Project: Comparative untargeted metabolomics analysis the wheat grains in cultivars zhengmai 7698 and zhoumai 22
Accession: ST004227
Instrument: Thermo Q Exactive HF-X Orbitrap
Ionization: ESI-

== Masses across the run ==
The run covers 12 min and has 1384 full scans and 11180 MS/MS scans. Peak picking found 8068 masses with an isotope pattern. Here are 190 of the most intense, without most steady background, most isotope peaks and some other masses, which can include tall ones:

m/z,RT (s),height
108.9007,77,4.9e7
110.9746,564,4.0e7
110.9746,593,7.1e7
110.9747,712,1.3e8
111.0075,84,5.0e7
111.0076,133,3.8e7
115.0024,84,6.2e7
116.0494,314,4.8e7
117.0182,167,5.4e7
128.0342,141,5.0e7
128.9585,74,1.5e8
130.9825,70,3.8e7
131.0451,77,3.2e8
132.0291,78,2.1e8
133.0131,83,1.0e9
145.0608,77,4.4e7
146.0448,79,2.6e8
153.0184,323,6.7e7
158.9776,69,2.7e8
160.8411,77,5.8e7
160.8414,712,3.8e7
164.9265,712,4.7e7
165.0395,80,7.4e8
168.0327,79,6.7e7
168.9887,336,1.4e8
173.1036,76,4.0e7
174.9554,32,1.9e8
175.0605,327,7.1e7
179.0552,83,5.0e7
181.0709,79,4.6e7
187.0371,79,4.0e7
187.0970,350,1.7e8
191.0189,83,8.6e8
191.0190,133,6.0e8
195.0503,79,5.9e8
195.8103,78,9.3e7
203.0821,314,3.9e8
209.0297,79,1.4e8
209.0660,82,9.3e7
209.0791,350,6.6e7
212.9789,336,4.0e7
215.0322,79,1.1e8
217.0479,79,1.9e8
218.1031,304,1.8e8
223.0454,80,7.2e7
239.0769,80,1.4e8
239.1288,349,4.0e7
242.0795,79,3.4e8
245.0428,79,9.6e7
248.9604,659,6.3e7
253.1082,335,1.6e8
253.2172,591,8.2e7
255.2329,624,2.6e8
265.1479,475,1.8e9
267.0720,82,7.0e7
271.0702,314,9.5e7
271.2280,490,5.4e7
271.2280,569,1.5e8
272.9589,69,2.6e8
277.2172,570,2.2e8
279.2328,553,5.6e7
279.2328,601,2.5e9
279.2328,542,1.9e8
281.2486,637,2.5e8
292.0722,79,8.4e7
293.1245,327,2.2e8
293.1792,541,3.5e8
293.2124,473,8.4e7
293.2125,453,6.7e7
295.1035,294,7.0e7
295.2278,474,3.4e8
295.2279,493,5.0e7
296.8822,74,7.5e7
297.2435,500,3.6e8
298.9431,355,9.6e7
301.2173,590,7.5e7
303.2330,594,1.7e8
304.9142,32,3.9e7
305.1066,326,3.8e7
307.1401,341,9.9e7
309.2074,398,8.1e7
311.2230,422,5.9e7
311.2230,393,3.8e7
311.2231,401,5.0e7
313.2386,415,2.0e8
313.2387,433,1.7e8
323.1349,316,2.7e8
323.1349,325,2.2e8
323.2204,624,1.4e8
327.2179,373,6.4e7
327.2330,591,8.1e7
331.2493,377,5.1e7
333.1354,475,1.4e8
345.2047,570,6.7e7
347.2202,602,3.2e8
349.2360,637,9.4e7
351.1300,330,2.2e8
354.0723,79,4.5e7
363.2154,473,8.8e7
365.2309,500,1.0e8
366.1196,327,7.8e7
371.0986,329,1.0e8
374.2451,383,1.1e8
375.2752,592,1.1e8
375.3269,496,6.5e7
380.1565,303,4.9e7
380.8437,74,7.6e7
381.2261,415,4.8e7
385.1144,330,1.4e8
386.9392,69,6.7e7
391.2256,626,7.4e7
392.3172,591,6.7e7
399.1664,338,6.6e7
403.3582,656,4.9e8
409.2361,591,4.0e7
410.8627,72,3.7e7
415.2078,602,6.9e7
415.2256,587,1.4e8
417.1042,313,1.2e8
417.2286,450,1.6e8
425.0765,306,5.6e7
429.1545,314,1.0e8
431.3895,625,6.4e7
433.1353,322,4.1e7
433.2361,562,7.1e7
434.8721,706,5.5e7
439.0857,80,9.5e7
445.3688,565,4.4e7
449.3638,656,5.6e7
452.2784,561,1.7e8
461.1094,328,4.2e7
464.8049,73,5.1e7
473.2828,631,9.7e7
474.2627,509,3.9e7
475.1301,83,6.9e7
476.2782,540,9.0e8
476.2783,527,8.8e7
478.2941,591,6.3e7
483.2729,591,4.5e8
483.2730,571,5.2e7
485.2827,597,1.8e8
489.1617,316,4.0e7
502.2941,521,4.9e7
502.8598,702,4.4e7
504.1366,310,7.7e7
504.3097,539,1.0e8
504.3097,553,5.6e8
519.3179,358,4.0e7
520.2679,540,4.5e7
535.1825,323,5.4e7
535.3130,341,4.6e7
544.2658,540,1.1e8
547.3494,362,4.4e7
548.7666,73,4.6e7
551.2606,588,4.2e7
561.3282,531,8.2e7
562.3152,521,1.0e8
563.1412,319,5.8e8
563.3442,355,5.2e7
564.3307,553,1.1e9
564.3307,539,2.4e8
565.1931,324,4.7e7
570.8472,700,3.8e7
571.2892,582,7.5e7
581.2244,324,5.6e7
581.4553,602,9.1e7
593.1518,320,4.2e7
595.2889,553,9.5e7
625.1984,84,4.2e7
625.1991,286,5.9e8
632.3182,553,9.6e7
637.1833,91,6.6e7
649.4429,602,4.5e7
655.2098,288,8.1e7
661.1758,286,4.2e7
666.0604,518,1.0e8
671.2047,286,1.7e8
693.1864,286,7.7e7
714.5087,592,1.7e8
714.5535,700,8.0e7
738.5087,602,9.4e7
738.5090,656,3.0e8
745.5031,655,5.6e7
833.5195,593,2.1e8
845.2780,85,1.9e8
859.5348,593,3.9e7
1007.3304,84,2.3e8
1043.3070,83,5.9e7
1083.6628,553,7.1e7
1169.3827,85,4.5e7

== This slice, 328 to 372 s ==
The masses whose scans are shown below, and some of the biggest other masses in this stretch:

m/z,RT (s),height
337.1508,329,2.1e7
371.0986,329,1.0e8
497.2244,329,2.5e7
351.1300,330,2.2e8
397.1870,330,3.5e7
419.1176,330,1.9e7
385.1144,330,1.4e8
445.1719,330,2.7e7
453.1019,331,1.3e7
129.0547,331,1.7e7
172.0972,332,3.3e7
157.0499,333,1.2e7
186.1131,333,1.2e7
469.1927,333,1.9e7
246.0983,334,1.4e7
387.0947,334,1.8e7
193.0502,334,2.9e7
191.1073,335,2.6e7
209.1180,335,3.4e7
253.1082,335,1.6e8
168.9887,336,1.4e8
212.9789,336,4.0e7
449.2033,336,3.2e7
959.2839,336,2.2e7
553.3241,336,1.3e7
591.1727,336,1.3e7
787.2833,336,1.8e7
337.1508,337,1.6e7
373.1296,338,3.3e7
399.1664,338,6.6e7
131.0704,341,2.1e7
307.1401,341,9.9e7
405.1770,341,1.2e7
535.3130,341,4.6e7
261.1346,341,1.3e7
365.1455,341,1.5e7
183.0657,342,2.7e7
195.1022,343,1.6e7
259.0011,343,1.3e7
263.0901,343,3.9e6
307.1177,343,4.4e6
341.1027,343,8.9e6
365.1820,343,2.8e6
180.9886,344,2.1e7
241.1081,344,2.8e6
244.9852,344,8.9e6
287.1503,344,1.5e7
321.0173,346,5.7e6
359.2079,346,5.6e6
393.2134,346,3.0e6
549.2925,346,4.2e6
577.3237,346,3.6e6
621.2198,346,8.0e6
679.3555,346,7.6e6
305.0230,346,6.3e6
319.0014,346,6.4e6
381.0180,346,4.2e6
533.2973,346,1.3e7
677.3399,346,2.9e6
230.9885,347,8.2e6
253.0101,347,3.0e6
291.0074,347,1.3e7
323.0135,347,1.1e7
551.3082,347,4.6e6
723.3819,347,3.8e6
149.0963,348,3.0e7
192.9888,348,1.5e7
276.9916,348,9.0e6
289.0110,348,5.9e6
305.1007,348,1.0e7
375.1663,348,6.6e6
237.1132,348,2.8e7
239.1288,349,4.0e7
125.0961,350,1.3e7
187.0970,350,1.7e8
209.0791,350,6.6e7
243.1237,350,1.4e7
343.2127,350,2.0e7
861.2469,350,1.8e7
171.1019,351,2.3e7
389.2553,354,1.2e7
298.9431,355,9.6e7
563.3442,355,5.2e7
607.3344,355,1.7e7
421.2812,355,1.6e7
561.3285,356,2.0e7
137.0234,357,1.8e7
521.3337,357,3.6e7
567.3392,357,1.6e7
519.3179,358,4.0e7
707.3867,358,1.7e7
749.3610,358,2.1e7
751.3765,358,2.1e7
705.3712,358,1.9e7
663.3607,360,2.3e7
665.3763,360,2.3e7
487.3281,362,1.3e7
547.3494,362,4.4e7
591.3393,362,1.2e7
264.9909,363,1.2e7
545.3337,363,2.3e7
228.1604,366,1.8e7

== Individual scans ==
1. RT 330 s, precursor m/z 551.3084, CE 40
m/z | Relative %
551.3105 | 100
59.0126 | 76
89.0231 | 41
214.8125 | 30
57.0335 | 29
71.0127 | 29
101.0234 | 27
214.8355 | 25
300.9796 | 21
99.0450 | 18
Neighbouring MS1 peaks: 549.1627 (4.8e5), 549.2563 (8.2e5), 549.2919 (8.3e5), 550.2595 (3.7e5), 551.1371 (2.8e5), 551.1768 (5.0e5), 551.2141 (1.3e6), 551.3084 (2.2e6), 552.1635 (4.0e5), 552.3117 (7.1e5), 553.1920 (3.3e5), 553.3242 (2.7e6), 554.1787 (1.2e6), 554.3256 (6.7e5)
No confident formula. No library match.

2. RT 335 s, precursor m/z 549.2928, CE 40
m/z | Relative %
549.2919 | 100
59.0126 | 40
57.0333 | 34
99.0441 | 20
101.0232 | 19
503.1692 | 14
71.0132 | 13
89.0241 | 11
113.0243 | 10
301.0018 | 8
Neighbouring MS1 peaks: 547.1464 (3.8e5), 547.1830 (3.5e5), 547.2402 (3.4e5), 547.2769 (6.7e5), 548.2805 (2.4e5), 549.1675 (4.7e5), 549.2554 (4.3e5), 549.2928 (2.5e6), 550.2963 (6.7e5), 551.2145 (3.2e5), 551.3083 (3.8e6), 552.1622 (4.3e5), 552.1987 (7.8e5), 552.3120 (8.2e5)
No confident formula. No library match.

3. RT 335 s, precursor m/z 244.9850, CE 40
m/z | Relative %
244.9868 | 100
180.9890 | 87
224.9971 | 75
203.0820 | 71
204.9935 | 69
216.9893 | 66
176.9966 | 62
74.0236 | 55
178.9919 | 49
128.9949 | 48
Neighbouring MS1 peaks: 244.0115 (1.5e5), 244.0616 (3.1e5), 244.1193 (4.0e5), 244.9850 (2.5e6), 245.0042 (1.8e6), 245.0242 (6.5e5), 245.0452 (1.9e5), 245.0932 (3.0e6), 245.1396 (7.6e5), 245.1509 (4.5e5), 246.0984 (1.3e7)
Mass differences fit CO to 216.9893. No confident formula. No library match. The spectrum may be mixed.

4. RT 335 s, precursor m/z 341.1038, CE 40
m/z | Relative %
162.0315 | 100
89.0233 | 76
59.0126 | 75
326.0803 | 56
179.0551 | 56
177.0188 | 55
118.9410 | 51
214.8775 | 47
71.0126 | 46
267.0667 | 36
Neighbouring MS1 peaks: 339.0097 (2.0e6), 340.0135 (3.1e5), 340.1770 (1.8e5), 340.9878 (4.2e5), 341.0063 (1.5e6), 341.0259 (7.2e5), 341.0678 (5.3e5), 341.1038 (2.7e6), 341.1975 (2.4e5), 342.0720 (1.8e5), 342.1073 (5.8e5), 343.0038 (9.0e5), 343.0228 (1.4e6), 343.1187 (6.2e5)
No confident formula. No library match. The spectrum may be mixed.

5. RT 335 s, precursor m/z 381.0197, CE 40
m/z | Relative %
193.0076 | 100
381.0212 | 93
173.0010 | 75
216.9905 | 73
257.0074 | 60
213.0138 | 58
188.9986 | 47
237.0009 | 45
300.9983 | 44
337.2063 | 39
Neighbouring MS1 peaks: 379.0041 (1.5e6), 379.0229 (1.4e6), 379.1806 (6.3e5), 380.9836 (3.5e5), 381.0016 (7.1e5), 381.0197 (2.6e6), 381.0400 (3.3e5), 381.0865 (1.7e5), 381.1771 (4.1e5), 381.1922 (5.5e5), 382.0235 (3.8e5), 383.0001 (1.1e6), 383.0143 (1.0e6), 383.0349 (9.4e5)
No confident formula. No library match.

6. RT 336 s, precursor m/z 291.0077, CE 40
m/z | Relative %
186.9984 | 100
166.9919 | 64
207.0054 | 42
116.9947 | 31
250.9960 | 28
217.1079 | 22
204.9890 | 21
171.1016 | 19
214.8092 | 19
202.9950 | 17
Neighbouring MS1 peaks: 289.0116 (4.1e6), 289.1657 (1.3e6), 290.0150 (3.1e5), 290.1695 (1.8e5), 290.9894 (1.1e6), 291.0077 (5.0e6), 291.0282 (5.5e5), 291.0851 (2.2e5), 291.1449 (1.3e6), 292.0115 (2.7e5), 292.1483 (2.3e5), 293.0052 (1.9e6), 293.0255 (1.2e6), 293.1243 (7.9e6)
No confident formula. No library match.

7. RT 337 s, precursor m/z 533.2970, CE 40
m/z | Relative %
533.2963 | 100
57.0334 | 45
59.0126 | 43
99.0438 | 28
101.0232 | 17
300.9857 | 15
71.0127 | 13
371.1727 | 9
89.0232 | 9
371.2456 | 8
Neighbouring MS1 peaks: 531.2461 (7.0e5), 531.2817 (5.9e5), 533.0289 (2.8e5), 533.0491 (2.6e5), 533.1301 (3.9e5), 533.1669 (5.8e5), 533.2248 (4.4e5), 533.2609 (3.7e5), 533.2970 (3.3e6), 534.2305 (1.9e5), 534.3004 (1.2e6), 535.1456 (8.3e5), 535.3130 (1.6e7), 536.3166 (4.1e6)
Ion formula probably C26H45O11-. (p = 0.71)

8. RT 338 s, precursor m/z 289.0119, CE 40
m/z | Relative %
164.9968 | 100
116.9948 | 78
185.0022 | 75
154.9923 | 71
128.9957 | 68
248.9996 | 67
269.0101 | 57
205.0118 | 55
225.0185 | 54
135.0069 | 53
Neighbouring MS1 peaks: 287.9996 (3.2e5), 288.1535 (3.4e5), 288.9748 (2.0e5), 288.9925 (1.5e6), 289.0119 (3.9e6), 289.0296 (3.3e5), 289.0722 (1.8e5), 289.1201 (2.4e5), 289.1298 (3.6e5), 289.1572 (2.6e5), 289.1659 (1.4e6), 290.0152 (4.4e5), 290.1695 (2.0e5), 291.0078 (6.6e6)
No confident formula. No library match. The spectrum may be mixed.

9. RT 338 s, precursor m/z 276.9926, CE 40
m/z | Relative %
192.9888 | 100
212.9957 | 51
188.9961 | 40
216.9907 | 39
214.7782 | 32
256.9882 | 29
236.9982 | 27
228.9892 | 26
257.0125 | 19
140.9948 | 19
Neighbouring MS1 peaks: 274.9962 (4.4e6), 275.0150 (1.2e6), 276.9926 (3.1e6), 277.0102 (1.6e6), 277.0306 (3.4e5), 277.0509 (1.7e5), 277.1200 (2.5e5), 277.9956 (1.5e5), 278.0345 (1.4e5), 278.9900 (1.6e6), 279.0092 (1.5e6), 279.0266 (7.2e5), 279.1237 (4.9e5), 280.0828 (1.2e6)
Ion formula probably C11H5F4O2S-. (p = 0.63)

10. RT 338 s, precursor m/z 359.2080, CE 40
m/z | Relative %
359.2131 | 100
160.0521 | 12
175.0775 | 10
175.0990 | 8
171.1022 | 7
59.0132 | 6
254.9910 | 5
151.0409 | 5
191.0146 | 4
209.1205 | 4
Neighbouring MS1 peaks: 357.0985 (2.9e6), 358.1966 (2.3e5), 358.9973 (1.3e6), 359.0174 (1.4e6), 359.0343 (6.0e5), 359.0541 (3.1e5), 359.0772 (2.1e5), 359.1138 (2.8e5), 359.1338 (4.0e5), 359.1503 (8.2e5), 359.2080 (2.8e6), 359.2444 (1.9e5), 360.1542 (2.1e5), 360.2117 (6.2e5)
No confident formula. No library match. The spectrum may be mixed.

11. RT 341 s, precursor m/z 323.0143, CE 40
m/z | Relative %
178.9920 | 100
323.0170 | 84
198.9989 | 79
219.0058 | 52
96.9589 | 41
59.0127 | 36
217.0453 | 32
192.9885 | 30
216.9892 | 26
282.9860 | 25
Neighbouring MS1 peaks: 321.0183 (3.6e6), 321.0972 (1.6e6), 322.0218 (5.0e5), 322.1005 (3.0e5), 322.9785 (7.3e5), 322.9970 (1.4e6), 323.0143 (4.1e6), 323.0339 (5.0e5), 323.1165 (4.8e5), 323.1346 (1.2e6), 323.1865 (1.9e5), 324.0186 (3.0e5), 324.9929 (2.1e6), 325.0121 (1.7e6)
No confident formula. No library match. The spectrum may be mixed.

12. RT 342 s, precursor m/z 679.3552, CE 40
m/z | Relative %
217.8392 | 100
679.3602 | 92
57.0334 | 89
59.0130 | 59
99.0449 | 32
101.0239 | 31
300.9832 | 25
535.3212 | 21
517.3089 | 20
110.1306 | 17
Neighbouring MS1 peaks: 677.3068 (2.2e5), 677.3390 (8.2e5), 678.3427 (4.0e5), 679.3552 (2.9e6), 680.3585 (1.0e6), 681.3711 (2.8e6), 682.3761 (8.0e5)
No confident formula. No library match.

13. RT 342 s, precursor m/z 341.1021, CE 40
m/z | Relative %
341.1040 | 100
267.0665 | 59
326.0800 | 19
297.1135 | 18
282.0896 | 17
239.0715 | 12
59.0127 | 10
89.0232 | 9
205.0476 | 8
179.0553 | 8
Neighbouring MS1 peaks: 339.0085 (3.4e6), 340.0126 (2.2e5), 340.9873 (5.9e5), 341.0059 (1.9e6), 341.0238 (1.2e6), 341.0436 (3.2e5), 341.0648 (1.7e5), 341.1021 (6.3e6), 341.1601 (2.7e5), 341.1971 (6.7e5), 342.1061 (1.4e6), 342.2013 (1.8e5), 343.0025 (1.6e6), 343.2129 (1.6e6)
No confident formula. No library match.

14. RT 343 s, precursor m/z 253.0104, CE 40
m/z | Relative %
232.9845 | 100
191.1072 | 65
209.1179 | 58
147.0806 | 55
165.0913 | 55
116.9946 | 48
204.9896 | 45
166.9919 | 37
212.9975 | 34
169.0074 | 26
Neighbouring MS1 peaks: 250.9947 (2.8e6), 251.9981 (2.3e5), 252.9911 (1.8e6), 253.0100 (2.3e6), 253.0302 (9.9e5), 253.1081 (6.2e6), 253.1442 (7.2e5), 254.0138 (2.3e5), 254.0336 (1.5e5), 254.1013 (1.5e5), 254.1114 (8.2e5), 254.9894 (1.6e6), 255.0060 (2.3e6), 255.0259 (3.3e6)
No confident formula. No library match. The spectrum may be mixed.

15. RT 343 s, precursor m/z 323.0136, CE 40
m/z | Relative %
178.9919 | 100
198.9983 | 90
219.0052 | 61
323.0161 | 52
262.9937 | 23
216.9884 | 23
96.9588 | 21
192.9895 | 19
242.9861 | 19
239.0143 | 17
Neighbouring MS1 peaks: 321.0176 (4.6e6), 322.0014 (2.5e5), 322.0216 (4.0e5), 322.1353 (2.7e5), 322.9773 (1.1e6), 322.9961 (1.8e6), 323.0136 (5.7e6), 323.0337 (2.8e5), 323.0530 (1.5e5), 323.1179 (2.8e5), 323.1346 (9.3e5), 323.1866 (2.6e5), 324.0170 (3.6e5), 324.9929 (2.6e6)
No confident formula. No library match.

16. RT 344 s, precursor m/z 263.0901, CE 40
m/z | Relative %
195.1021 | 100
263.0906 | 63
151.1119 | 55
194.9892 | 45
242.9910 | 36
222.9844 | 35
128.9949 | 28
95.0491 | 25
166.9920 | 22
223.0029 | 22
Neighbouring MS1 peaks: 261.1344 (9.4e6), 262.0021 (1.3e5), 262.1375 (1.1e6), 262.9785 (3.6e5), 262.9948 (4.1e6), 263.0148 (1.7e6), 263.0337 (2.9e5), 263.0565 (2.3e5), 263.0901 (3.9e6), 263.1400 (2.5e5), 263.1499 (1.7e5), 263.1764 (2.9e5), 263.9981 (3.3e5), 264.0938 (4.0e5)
Ion formula probably C14H15O5-. The spectrum may be mixed.

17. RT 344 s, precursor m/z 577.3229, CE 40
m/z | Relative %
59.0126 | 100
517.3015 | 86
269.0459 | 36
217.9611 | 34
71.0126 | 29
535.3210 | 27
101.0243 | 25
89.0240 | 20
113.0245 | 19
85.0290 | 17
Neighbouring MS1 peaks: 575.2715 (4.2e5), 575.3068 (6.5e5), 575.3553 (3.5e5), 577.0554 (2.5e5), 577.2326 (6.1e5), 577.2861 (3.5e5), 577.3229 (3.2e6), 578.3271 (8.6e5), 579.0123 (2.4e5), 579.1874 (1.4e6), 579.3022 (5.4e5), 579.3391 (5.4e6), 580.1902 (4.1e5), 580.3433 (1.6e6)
Ion formula probably C28H49O12-. Another ion of the same compound would help confirm this. (p = 0.65)

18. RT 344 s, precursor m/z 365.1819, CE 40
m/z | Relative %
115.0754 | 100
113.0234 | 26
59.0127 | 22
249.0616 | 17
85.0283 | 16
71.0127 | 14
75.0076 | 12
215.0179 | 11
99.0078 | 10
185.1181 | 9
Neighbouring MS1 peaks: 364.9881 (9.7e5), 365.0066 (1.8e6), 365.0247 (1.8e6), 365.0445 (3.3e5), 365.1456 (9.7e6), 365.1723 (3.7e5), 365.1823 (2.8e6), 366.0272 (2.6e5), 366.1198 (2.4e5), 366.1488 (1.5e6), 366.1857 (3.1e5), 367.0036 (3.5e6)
Ion formula probably C16H29O9-. (p = 0.72) The spectrum may be mixed.

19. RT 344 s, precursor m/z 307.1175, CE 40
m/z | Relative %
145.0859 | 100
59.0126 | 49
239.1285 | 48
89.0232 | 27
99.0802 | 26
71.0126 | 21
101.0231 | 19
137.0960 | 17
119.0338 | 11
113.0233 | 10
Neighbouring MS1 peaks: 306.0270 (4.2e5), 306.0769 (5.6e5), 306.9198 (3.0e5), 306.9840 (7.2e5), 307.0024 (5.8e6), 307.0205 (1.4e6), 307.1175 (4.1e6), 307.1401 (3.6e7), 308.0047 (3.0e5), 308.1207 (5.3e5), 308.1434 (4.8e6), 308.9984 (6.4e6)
Ion formula probably C14H20NaO6-. Another ion of the same compound would help confirm this. (p = 0.66) The spectrum may be mixed.

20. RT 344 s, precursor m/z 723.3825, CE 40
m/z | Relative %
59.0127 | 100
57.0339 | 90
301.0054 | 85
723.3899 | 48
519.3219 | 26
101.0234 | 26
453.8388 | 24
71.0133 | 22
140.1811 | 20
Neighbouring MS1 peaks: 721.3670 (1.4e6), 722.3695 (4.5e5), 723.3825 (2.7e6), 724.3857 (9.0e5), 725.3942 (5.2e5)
No confident formula. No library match.

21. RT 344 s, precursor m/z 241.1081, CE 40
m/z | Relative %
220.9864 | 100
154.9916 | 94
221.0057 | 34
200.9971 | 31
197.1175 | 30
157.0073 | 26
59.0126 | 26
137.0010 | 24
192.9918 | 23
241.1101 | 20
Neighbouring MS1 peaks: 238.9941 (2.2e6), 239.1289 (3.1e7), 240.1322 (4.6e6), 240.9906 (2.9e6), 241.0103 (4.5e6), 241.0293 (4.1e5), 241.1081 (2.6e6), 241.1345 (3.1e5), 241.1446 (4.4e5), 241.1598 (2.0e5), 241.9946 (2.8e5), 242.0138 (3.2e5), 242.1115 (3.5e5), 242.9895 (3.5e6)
No confident formula. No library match. The spectrum may be mixed.

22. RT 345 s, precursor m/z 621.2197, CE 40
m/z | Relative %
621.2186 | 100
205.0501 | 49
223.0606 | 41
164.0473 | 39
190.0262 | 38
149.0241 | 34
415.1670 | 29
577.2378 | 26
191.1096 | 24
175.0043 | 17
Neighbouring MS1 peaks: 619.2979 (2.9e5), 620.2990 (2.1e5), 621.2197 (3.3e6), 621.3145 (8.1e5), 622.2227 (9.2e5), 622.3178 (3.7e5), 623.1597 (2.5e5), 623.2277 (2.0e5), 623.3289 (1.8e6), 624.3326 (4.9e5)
No confident formula. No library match.

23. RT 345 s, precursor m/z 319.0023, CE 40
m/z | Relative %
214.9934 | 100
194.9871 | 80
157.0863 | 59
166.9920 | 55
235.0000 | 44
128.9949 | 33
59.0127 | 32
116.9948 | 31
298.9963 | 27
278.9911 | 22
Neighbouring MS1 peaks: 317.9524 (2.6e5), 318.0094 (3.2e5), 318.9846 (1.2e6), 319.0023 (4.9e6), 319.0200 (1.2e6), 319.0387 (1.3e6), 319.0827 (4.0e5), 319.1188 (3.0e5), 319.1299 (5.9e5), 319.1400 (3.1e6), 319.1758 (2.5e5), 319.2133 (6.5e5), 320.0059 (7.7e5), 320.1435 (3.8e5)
No confident formula. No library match. The spectrum may be mixed.

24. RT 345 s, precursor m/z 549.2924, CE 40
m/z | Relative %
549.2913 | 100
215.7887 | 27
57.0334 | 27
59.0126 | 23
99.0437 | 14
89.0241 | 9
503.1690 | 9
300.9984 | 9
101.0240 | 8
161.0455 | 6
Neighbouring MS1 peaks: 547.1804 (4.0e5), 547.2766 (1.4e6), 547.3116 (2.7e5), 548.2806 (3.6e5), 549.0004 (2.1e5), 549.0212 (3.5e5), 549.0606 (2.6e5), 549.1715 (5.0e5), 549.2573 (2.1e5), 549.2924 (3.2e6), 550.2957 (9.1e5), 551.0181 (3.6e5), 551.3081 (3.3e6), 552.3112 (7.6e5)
Ion formula probably C26H45O12-. Another ion of the same compound would help confirm this. (p = 0.62)

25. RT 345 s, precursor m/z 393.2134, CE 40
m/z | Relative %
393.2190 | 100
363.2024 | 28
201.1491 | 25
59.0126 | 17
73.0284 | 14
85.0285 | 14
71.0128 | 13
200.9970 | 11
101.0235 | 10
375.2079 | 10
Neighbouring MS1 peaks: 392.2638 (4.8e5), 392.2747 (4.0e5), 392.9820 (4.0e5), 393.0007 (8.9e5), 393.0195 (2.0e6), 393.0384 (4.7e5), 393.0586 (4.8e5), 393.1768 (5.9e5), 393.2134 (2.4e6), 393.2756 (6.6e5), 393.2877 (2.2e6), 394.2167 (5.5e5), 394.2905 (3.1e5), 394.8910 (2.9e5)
Formula candidates: C19H29N4O5- 0.08. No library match. The spectrum may be mixed.

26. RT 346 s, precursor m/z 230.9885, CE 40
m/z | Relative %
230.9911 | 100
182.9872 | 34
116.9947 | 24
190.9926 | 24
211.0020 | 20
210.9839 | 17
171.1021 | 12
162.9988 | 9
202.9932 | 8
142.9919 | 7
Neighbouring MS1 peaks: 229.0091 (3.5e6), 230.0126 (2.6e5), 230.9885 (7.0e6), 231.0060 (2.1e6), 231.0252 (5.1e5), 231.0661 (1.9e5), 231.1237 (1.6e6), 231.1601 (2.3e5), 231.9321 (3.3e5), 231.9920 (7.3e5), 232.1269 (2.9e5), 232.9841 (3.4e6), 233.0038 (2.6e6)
Mass differences fit CO to 202.9932. No confident formula. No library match.

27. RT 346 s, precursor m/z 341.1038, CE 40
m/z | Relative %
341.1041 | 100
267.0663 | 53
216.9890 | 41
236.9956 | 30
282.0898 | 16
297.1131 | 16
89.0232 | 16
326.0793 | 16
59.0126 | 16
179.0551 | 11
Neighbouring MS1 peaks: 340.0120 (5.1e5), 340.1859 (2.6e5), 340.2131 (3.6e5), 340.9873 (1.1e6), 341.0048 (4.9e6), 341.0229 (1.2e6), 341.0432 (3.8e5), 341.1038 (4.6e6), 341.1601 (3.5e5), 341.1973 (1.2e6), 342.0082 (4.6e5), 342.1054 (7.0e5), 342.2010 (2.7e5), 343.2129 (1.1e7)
Mass differences fit CO2 to 297.1131. No confident formula. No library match. The spectrum may be mixed.

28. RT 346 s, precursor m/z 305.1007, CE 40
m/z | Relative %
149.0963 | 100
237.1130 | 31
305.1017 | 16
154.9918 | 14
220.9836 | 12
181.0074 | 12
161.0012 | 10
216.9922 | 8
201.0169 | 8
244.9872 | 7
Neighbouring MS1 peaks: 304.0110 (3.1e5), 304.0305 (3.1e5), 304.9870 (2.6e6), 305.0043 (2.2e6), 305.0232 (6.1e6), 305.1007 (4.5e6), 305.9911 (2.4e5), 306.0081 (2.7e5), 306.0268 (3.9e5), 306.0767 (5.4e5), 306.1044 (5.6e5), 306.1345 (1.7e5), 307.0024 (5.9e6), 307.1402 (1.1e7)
Likely formula C13H18O4 ([M-H+HCOONa]-, ion C14H18NaO6-). Another ion of the same compound would help confirm this. (p = 0.92)

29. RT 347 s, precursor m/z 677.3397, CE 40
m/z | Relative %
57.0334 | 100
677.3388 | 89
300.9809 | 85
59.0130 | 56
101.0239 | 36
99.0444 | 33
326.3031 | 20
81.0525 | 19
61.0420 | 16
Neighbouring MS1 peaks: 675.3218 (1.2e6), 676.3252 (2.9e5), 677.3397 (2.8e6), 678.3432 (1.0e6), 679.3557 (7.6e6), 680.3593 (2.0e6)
No confident formula. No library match.

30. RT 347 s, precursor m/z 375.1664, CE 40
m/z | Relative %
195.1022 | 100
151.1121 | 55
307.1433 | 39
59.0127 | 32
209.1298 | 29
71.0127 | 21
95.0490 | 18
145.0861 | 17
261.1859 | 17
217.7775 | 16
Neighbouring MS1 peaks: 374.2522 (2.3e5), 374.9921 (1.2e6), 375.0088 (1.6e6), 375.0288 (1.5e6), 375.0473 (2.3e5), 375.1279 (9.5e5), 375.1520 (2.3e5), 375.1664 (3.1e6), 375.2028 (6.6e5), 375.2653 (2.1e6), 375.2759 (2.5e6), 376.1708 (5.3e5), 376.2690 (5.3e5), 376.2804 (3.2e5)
Composition C17H27O9-; not identified further. (p = 0.96)

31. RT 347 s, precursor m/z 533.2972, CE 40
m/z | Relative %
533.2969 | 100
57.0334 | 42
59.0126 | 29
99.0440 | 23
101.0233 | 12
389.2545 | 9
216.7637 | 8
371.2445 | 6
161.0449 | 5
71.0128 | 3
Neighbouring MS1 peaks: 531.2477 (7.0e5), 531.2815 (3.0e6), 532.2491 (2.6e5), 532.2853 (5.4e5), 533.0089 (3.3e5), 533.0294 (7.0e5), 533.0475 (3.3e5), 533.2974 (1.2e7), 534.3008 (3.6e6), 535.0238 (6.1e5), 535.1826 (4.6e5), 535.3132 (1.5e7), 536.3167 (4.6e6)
Formula candidates: C27H41N4O7- 0.19. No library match.

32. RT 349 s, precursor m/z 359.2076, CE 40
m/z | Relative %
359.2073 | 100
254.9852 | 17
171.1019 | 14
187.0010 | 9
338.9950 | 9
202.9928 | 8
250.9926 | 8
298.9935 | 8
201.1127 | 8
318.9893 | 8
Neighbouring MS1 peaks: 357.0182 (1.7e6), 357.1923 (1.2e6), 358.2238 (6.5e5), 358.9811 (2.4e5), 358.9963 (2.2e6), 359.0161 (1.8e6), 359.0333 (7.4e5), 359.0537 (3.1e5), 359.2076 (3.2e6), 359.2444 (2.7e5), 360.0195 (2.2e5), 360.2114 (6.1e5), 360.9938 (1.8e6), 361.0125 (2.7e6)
Ion formula probably C18H31O7-. The spectrum may be mixed.

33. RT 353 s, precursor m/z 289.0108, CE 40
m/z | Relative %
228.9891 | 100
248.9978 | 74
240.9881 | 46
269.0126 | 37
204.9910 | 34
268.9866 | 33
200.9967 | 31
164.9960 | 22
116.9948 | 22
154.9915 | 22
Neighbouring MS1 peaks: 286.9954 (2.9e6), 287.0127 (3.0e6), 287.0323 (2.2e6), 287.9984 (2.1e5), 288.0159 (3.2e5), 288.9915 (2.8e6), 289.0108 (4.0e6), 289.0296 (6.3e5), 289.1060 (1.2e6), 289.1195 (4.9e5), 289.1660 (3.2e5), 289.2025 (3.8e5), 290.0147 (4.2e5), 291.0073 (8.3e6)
Mass differences fit C2H4O2 to 228.9891. No confident formula. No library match. The spectrum may be mixed.

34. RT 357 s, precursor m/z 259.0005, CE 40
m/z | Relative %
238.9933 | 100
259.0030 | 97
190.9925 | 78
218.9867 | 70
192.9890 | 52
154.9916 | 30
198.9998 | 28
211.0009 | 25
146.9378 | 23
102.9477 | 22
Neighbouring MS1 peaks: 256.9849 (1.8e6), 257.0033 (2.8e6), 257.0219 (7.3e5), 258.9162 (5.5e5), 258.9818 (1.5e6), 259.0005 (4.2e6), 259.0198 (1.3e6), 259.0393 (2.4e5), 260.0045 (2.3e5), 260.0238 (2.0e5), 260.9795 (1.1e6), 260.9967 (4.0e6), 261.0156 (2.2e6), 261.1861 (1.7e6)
Mass differences fit HF to 238.9933. No confident formula. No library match.

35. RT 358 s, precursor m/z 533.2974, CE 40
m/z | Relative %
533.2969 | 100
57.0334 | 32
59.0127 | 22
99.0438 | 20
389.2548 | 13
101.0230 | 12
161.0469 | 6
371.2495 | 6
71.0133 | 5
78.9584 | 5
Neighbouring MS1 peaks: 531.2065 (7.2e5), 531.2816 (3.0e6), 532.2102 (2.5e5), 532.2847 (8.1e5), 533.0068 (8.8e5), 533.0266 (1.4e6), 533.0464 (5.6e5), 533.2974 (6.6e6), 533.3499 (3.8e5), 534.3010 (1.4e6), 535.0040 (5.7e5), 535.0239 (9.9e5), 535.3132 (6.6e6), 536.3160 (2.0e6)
No confident formula. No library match.

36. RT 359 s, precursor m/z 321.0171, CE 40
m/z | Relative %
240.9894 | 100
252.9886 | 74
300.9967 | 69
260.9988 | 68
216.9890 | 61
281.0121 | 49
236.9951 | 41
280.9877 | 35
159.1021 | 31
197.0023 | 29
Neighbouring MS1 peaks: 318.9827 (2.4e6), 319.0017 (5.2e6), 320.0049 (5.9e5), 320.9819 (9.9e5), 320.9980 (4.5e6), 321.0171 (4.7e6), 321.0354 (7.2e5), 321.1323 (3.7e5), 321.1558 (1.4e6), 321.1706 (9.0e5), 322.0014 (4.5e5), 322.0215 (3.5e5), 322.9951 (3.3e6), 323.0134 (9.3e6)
No confident formula. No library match. The spectrum may be mixed.

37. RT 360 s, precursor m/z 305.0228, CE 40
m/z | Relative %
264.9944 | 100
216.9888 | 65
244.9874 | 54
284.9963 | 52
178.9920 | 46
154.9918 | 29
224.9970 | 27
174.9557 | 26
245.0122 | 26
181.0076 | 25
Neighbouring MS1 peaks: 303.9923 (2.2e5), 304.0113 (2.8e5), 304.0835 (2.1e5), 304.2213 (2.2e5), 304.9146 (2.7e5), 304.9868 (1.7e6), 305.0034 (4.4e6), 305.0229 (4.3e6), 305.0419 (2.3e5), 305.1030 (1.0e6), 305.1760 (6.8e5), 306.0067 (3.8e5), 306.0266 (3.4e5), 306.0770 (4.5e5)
Ion formula probably C15H10ClO5-. Another ion of the same compound would help confirm this. The spectrum may be mixed.

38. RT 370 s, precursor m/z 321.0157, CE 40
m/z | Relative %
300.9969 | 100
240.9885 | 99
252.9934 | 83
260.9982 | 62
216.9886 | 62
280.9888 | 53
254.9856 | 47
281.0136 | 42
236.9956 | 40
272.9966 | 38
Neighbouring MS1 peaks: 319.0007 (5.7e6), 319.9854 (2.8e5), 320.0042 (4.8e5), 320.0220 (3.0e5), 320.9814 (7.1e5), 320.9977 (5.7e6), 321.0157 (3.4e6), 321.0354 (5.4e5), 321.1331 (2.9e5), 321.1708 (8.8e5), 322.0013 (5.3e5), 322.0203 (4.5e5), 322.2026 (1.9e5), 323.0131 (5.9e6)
No confident formula. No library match. The spectrum may be mixed.

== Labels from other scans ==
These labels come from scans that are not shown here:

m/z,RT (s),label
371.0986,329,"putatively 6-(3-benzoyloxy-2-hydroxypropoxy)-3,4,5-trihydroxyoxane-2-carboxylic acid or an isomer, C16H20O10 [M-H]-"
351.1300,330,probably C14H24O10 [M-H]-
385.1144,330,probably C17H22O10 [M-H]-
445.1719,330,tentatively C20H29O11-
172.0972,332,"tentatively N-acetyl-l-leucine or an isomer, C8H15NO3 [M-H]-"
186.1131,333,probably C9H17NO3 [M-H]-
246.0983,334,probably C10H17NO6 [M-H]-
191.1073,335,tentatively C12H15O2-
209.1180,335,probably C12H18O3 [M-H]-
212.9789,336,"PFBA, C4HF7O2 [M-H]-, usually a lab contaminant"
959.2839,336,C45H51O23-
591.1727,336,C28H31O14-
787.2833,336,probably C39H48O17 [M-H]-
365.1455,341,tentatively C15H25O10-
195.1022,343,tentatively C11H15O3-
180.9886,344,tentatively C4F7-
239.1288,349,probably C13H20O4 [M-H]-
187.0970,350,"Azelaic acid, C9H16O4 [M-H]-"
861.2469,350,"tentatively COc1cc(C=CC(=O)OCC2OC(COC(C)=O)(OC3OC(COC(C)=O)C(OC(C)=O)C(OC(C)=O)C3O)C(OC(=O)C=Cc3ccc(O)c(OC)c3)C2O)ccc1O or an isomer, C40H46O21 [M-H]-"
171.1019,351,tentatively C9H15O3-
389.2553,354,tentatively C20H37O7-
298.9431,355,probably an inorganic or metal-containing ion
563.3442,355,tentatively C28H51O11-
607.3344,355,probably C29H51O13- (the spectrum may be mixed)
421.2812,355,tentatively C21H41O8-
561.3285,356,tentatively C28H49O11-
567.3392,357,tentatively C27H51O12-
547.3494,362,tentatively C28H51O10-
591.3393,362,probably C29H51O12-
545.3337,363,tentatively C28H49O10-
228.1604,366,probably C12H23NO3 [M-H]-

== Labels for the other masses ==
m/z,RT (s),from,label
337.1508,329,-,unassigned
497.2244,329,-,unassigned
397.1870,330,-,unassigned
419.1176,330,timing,probably [M-H+HCOONa]- of the molecule that gives 351.1300 (C14H24O10)
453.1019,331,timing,probably [M-H+HCOONa]- of the molecule that gives 385.1144 (C17H22O10)
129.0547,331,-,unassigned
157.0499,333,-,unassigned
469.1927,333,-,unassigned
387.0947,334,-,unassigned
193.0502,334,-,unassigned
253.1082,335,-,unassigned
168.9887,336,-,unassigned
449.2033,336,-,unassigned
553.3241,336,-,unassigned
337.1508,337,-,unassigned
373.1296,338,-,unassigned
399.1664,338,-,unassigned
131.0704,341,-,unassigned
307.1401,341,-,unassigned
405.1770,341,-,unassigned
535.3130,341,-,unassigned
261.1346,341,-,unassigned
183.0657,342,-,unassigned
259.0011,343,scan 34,unassigned
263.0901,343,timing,probably [M-H+HCOONa]- of the molecule that gives 195.1022 (tentatively C11H16O3)
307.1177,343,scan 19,tentatively C14H20NaO6- (the spectrum may be mixed)
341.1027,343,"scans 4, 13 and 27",unassigned
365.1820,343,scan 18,tentatively C16H29O9- (the spectrum may be mixed)
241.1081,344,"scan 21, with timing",probably [M+HCOO]- of the molecule that gives 195.1022 (tentatively C11H16O3)
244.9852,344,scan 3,unassigned
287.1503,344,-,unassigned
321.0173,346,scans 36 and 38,unassigned
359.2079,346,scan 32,tentatively C18H31O7- (the spectrum may be mixed)
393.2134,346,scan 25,unassigned
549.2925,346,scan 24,tentatively C26H45O12-
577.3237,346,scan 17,tentatively C28H49O12-
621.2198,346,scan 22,unassigned
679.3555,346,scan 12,unassigned
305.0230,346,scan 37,tentatively C15H10ClO5- (the spectrum may be mixed)
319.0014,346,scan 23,unassigned
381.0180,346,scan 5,unassigned
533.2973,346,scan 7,tentatively C26H45O11-
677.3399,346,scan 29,unassigned
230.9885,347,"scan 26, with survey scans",probably an isotope peak of 228.9896
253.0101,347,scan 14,unassigned
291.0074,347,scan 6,unassigned
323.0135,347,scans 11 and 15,unassigned
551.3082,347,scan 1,unassigned
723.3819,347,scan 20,unassigned
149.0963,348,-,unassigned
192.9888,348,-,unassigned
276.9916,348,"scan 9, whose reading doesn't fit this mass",unassigned
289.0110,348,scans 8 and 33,unassigned
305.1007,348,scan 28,probably C13H18O4 [M-H+HCOONa]-
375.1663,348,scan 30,C17H27O9-
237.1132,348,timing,probably [M-H]- of the molecule that gives 305.1007 (C13H18O4)
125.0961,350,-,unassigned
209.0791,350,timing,probably [M+Na-2H]- of the molecule that gives 187.0970 (Azelaic acid)
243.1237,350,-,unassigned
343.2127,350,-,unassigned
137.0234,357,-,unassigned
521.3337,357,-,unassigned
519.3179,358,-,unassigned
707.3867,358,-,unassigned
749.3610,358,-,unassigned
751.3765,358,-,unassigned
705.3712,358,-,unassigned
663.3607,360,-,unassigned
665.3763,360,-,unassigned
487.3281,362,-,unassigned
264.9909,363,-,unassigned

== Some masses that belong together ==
- At 330 s, 2 masses probably come from one molecule, C14H24O10: 351.1300 [M-H]- and 419.1176 [M-H+HCOONa]-.
- At 330 s, 2 masses probably come from one molecule, C17H22O10: 385.1144 [M-H]- and 453.1019 [M-H+HCOONa]-.
- At 343 s, 3 masses probably come from one molecule, C11H16O3: 195.1022 [M-H]-, 241.1081 [M+HCOO]- and 263.0901 [M-H+HCOONa]-.
- At 348 s, 2 masses probably come from one molecule, C13H18O4: 305.1007 [M-H+HCOONa]- and 237.1132 [M-H]-.
- At 350 s, 2 masses probably come from one molecule, Azelaic acid (C9H16O4): 187.0970 [M-H]- and 209.0791 [M+Na-2H]-.